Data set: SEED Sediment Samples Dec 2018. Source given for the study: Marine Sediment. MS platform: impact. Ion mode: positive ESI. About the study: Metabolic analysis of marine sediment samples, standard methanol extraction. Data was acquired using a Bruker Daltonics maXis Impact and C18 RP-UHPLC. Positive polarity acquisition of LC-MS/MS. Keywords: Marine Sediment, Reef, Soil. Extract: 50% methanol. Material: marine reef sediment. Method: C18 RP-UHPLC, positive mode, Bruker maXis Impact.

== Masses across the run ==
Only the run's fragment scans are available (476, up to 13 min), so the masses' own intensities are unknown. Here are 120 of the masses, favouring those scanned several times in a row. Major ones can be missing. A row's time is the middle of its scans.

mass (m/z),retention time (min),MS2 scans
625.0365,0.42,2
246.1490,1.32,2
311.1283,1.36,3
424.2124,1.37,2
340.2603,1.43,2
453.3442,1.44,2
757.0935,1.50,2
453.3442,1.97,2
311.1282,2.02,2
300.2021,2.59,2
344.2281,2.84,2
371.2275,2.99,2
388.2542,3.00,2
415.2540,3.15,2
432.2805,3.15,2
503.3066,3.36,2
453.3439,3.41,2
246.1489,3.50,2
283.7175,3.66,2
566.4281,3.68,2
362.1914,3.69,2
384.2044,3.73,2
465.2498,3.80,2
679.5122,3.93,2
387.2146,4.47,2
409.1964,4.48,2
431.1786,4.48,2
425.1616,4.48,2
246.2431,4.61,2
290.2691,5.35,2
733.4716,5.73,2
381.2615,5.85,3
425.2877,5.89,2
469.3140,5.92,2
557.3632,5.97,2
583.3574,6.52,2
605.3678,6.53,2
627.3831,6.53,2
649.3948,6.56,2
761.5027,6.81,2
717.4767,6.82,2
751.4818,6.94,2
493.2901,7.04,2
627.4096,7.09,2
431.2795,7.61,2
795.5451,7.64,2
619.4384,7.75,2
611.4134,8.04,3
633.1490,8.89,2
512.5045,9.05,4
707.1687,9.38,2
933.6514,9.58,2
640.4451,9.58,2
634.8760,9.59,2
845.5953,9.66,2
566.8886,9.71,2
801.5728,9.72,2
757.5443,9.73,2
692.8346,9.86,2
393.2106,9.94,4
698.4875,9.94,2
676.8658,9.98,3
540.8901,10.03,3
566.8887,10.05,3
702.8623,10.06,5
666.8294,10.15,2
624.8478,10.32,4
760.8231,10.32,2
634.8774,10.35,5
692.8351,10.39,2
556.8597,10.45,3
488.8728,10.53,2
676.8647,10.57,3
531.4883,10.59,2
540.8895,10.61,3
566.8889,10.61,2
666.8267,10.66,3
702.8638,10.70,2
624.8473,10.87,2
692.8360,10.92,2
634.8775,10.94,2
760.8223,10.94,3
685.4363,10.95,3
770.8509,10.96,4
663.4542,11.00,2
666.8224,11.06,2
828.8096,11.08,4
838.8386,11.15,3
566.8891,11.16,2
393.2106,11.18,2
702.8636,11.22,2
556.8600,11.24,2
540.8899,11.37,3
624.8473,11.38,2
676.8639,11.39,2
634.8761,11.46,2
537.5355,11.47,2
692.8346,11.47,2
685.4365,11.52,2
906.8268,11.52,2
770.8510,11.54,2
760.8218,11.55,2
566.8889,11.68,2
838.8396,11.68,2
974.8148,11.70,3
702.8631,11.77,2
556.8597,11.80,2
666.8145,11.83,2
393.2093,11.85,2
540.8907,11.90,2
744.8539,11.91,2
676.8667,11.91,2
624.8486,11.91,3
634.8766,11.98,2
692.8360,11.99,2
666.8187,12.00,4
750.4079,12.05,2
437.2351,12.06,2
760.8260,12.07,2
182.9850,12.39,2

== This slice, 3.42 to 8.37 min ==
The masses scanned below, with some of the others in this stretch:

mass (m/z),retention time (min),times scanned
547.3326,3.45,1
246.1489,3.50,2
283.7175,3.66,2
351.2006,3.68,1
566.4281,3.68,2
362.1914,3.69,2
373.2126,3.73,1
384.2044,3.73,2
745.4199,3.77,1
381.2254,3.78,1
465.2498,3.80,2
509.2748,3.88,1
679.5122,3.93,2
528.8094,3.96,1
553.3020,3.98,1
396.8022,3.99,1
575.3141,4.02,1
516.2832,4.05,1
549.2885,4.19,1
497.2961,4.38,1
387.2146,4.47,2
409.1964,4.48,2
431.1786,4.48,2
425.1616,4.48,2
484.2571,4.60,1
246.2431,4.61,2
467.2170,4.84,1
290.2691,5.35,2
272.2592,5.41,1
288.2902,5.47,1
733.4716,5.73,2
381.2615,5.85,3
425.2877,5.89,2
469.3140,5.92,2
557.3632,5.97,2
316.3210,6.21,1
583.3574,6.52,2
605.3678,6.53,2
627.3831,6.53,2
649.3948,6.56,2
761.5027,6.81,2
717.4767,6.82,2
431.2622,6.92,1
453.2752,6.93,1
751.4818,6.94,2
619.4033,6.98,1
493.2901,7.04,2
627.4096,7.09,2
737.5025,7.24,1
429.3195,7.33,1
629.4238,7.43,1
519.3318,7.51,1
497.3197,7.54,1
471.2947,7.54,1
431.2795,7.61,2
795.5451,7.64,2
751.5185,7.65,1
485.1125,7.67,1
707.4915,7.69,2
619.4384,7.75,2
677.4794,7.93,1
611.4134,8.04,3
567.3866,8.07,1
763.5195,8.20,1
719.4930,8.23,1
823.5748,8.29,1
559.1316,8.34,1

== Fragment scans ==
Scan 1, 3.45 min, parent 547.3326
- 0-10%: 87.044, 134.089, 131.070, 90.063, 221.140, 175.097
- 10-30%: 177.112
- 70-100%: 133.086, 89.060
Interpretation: Tentatively dodecaethylene glycol, OCCOCCOCCOCCOCCOCCOCCOCCOCCOCCOCCOCCO (C24H50O13, [M+H]+). (p = 0.69). Likely class: Organooxygen compounds.
Candidates for C24H50O13 [M+H]+, with the chance of each: dodecaethylene glycol, OCCOCCOCCOCCOCCOCCOCCOCCOCCOCCOCCOCCO 0.69 | none of these 0.31
Assigned peaks: 87.044 C4H7O2+ | 89.060 C4H9O2+ | 131.070 C6H11O3+ | 133.086 C6H13O3+ | 177.112 C8H17O4+

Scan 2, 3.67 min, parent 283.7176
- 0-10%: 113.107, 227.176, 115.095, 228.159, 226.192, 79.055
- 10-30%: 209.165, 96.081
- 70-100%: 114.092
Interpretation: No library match. Formula: undetermined.

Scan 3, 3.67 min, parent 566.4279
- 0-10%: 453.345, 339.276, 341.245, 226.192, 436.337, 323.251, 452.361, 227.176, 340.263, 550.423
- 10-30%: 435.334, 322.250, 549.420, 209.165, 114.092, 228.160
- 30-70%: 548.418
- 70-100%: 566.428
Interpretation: Ion C30H56N5O5+, likely [M+H]+ of C30H55N5O5; structure open. (p = 0.85).
Candidates for C30H55N5O5 [M+H]+, with the chance of each: O=C1CCCCCNC(=O)CCCCCNC(=O)CCCCCNC(=O)CCCCCNC(=O)CCCCCN1 0.45 | none of these 0.55
Assigned peaks: 114.092 C6H12NO+ | 209.165 C12H21N2O+ | 226.192 C12H24N3O+ | 228.160 C12H22NO3+ | 548.418 C30H54N5O4+ (H2O lost) | 566.428 C30H56N5O5+ precursor

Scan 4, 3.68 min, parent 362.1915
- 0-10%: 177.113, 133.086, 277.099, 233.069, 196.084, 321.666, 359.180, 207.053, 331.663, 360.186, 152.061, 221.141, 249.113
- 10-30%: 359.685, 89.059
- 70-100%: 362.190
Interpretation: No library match. Formula: undetermined.

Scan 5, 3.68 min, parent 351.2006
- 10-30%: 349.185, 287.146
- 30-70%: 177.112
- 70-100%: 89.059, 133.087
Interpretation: Ion formula probably C16H31O8+. (p = 0.69).
Assigned peaks: 89.059 C4H9O2+ | 133.087 C6H13O3+ | 177.112 C8H17O4+

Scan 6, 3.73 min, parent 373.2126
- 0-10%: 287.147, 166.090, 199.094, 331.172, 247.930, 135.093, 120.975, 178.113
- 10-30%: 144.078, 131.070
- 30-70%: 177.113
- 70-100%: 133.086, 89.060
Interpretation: Probably not a sample metabolite as such: magnesium adduct ion, MgC17H35NO4S+. (p = 0.54)

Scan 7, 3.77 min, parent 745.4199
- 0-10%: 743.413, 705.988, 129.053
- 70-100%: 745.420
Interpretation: Ion formula probably C32H66NaO17+. A better scan would help confirm this.

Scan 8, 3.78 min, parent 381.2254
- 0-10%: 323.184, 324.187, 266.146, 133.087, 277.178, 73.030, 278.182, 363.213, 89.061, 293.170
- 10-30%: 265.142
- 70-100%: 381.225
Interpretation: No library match. Formula: undetermined.

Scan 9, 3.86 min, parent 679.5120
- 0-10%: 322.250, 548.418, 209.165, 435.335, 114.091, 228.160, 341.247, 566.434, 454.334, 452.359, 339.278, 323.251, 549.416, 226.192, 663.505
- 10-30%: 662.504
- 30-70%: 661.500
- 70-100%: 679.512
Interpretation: Ion formula probably C36H67N6O6+. (p = 0.81).
Assigned peaks: 114.091 C6H12NO+ | 209.165 C12H21N2O+ | 226.192 C12H24N3O+ | 322.250 C20H34O3+• | 341.247 C23H33O2+ | 435.335 C26H45NO4+• | 452.359 C24H46N5O3+ | 661.500 C36H65N6O5+ (H2O lost) | 679.512 C36H67N6O6+ precursor

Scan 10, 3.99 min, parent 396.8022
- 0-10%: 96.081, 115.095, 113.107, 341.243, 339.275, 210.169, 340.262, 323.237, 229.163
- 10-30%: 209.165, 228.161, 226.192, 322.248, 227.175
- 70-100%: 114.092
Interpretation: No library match. Formula: undetermined.

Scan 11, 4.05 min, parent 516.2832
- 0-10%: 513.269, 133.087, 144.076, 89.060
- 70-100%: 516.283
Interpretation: Ion formula probably C22H46NO10S+. A better scan would help confirm this.

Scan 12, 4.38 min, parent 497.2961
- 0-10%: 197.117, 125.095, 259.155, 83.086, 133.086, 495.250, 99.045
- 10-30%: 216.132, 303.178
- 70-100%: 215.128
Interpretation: Ion C23H45O11+, likely [M+H]+ of C23H44O11; structure open. (p = 0.84).
Candidates for C23H44O11 [M+H]+, with the chance of each: O=C(CCCCCCCC(=O)OCCOCCOCCOCCO)OCCOCCOCCO (in silico) 0.08 | O=C(O)CCCCCCCC(=O)OCCOCCOCCOCCOCCOCCOCCO (in silico) 0.05 | none of these 0.87
Assigned peaks: 83.086 C6H11+ | 125.095 C8H13O+ | 197.117 C11H17O3+ | 215.128 C11H19O4+

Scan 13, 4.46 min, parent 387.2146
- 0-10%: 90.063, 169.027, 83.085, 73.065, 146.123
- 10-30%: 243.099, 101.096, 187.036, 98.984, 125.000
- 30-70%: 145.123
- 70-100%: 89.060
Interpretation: Likely bis[2-(2-butoxyethoxy)ethyl] hydrogen phosphate, CCCCOCCOCCOP(=O)(O)OCCOCCOCCCC (C16H35O8P, [M+H]+). (p = 0.70). Likely class: Organic phosphoric acids and derivatives.
Candidates for C16H35O8P [M+H]+, with the chance of each: bis[2-(2-butoxyethoxy)ethyl] hydrogen phosphate, CCCCOCCOCCOP(=O)(O)OCCOCCOCCCC 0.70 | none of these 0.30
Assigned peaks: 83.085 C6H11+ | 89.060 C4H9O2+ | 98.984 H4O4P+ | 101.096 C6H13O+ (piece *CCOCCCC) | 125.000 C2H6O4P+ | 145.123 C8H17O2+ (piece *CCOCCOCCCC) | 169.027 C4H10O5P+ | 187.036 C4H12O6P+ | 243.099 C8H20O6P+ (piece *OP(=O)(O)OCCOCCOCCCC)

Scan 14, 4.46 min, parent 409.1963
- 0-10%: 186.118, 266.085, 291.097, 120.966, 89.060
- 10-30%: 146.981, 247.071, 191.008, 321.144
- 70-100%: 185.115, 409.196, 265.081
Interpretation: Appears at about the same time as scan 13, and together they fit one molecule, C16H35O8P, as [M+H]+ there and [M+Na]+ here. Tentatively bis[2-(2-butoxyethoxy)ethyl] hydrogen phosphate, CCCCOCCOCCOP(=O)(O)OCCOCCOCCCC (C16H35O8P, [M+Na]+). (p = 0.69). Likely class: Organic phosphoric acids and derivatives.
Candidates for C16H35O8P [M+Na]+, with the chance of each: bis[2-(2-butoxyethoxy)ethyl] hydrogen phosphate, CCCCOCCOCCOP(=O)(O)OCCOCCOCCCC 0.69 | none of these 0.31
Assigned peaks: 146.981 C2H5NaO4P+ | 185.115 C8H18NaO3+ | 191.008 C4H9NaO5P+ | 247.071 C8H17NaO5P+ | 265.081 C8H19NaO6P+ | 321.144 C12H27NaO6P+ (C4H8O2 lost) | 409.196 C16H35NaO8P+ precursor

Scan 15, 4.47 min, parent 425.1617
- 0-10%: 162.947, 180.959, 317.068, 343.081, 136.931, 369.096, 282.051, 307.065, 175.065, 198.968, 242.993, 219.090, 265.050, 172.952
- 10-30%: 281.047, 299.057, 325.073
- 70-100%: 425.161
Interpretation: Likely metal adduct ion. (p = 0.51)

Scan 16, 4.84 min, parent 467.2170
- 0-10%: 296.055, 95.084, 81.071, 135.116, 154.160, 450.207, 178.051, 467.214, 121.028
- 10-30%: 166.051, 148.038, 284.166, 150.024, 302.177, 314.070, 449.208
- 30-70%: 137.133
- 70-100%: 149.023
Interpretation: Ion formula probably C26H31N2O6+. This ion alone may not settle the call. (p = 0.59).
Assigned peaks: 121.028 C7H5O2+ | 135.116 C10H15+ | 137.133 C10H17+ | 148.038 C8H6NO2+ | 149.023 C8H5O3+ | 166.051 C8H8NO3+ | 296.055 C16H10NO5+ | 302.177 C21H22N2+• | 449.208 C26H29N2O5+ (H2O lost) | 467.214 C26H31N2O6+ precursor

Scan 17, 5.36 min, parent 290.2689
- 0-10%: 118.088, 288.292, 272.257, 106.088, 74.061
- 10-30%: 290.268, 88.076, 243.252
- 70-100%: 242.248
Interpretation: Ion formula probably C16H36NO3+. (p = 0.50).
Candidates for C16H36NO3 [M]+, with the chance of each: dodecyl-hydroxy-bis(2-hydroxyethyl)azanium, CCCCCCCCCCCC[N+](O)(CCO)CCO 0.43 | none of these 0.57
Assigned peaks: 88.076 C4H10NO+ | 242.248 C15H32NO+ (CH4O2 lost) | 290.268 C16H36NO3+ precursor

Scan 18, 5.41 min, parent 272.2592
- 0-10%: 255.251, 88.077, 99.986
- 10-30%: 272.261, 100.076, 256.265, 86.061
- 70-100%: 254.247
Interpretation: Ion formula probably C16H34NO2+. A better scan would help confirm this. (p = 0.85).
Assigned peaks: 100.076 C5H10NO+ | 254.247 C16H32NO+ (H2O lost) | 272.261 C16H34NO2+ precursor

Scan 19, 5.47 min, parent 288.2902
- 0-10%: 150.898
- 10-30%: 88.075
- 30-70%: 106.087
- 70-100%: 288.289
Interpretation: Ion formula C17H38NO2+; adduct and structure open.

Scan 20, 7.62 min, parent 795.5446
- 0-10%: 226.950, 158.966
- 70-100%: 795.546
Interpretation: Ion formula probably C39H80NaO14+. This ion alone may not settle the call.

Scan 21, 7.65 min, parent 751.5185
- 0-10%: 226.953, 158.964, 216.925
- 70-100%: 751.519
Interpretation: Ion formula probably C37H76NaO13+. This ion alone may not settle the call.

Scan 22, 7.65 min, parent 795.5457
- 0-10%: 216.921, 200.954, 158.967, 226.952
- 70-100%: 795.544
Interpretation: Ion formula probably C39H80NaO14+. This ion alone may not settle the call.

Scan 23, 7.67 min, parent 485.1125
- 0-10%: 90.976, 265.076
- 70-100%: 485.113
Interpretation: Ion formula C23H21F3N2NaO3S+; adduct and structure open. This ion alone may not settle the call. (p = 0.90)

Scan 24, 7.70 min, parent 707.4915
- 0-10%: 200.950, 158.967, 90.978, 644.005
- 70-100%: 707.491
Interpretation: Ion formula probably C35H72NaO12+. This ion alone may not settle the call.

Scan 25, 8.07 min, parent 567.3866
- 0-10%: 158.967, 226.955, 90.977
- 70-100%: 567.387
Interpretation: Ion formula probably C30H56NaO8+. A better scan would help confirm this.

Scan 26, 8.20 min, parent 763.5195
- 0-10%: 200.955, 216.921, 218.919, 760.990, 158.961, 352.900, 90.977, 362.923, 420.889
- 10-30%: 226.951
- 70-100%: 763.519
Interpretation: Ion formula probably C38H76NaO13+. A better scan would help confirm this.

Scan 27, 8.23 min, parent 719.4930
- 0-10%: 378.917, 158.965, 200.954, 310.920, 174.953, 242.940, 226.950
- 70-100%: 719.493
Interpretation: Ion formula probably C36H72NaO12+. This ion alone may not settle the call.

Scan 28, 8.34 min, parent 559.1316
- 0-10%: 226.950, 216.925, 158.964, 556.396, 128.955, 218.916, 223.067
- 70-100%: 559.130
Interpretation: Likely siloxane background ion. A better scan would help confirm this. (p = 0.93)

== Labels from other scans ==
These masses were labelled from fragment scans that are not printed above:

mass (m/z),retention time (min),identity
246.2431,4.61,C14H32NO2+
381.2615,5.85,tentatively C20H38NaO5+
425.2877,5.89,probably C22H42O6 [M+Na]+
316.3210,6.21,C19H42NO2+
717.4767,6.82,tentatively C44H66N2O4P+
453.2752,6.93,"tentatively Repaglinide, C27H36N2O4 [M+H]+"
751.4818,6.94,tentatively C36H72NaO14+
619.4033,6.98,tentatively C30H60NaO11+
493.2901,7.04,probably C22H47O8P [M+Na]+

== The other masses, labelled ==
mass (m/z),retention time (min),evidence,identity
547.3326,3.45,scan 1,"tentatively dodecaethylene glycol, C24H50O13 [M+H]+, usually a lab contaminant"
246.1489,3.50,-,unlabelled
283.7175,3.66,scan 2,unlabelled
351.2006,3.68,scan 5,tentatively C16H31O8+
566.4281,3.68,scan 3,probably C30H55N5O5 [M+H]+
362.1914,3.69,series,"likely an ethoxylated polymer, one of a series with steps of C2H4O"
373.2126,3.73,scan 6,probably a magnesium adduct ion
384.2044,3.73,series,"likely an ethoxylated polymer, one of a series with steps of C2H4O"
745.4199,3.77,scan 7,tentatively C32H66NaO17+
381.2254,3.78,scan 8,unlabelled
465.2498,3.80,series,"likely an ethoxylated polymer, one of a series with steps of C2H4O"
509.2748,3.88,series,"likely an ethoxylated polymer, one of a series with steps of C2H4O"
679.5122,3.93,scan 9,tentatively C36H67N6O6+
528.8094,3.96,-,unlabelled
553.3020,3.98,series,"likely an ethoxylated polymer, one of a series with steps of C2H4O"
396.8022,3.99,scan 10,unlabelled
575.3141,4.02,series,"likely an ethoxylated polymer, one of a series with steps of C2H4O"
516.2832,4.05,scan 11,tentatively C22H46NO10S+
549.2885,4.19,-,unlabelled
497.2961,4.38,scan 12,probably C23H44O11 [M+H]+
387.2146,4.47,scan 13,"likely bis[2-(2-butoxyethoxy)ethyl] hydrogen phosphate, C16H35O8P [M+H]+, usually a lab contaminant"
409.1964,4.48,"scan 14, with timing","probably [M+Na]+ of the molecule that gives 387.2146 (C16H35O8P), usually a lab contaminant"
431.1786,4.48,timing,"probably [M+2Na-H]+ of the molecule that gives 387.2146 (C16H35O8P), usually a lab contaminant"
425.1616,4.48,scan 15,probably a metal adduct ion
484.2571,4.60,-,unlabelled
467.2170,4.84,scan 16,tentatively C26H31N2O6+
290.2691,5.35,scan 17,tentatively C16H36NO3+
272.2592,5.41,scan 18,tentatively C16H34NO2+
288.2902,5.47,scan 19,probably C17H38NO2+
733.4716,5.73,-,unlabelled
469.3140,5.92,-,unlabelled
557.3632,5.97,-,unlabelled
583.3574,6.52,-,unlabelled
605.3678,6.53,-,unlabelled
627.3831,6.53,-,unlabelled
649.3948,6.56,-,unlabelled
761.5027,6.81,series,"likely an ethoxylated polymer, one of a series with steps of C2H4O"
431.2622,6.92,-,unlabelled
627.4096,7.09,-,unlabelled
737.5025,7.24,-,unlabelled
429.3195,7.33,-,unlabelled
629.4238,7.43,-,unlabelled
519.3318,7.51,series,"likely an ethoxylated polymer, one of a series with steps of C2H4O"
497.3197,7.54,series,"likely an ethoxylated polymer, one of a series with steps of C2H4O"
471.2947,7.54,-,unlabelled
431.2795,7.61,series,"likely an ethoxylated polymer, one of a series with steps of C2H4O"
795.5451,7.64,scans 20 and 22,tentatively C39H80NaO14+
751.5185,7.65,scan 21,tentatively C37H76NaO13+
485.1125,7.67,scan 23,probably C23H21F3N2NaO3S+
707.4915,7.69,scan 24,tentatively C35H72NaO12+
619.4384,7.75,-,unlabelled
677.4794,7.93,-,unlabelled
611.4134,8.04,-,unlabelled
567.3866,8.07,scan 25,tentatively C30H56NaO8+
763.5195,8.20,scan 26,tentatively C38H76NaO13+
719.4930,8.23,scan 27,tentatively C36H72NaO12+
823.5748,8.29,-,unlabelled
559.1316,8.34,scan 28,probably a siloxane background ion

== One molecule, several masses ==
- At 4.47 min, 3 masses probably come from one molecule, likely bis[2-(2-butoxyethoxy)ethyl] hydrogen phosphate (C16H35O8P), usually a lab contaminant: 387.2146 [M+H]+, 409.1964 [M+Na]+ and 431.1786 [M+2Na-H]+.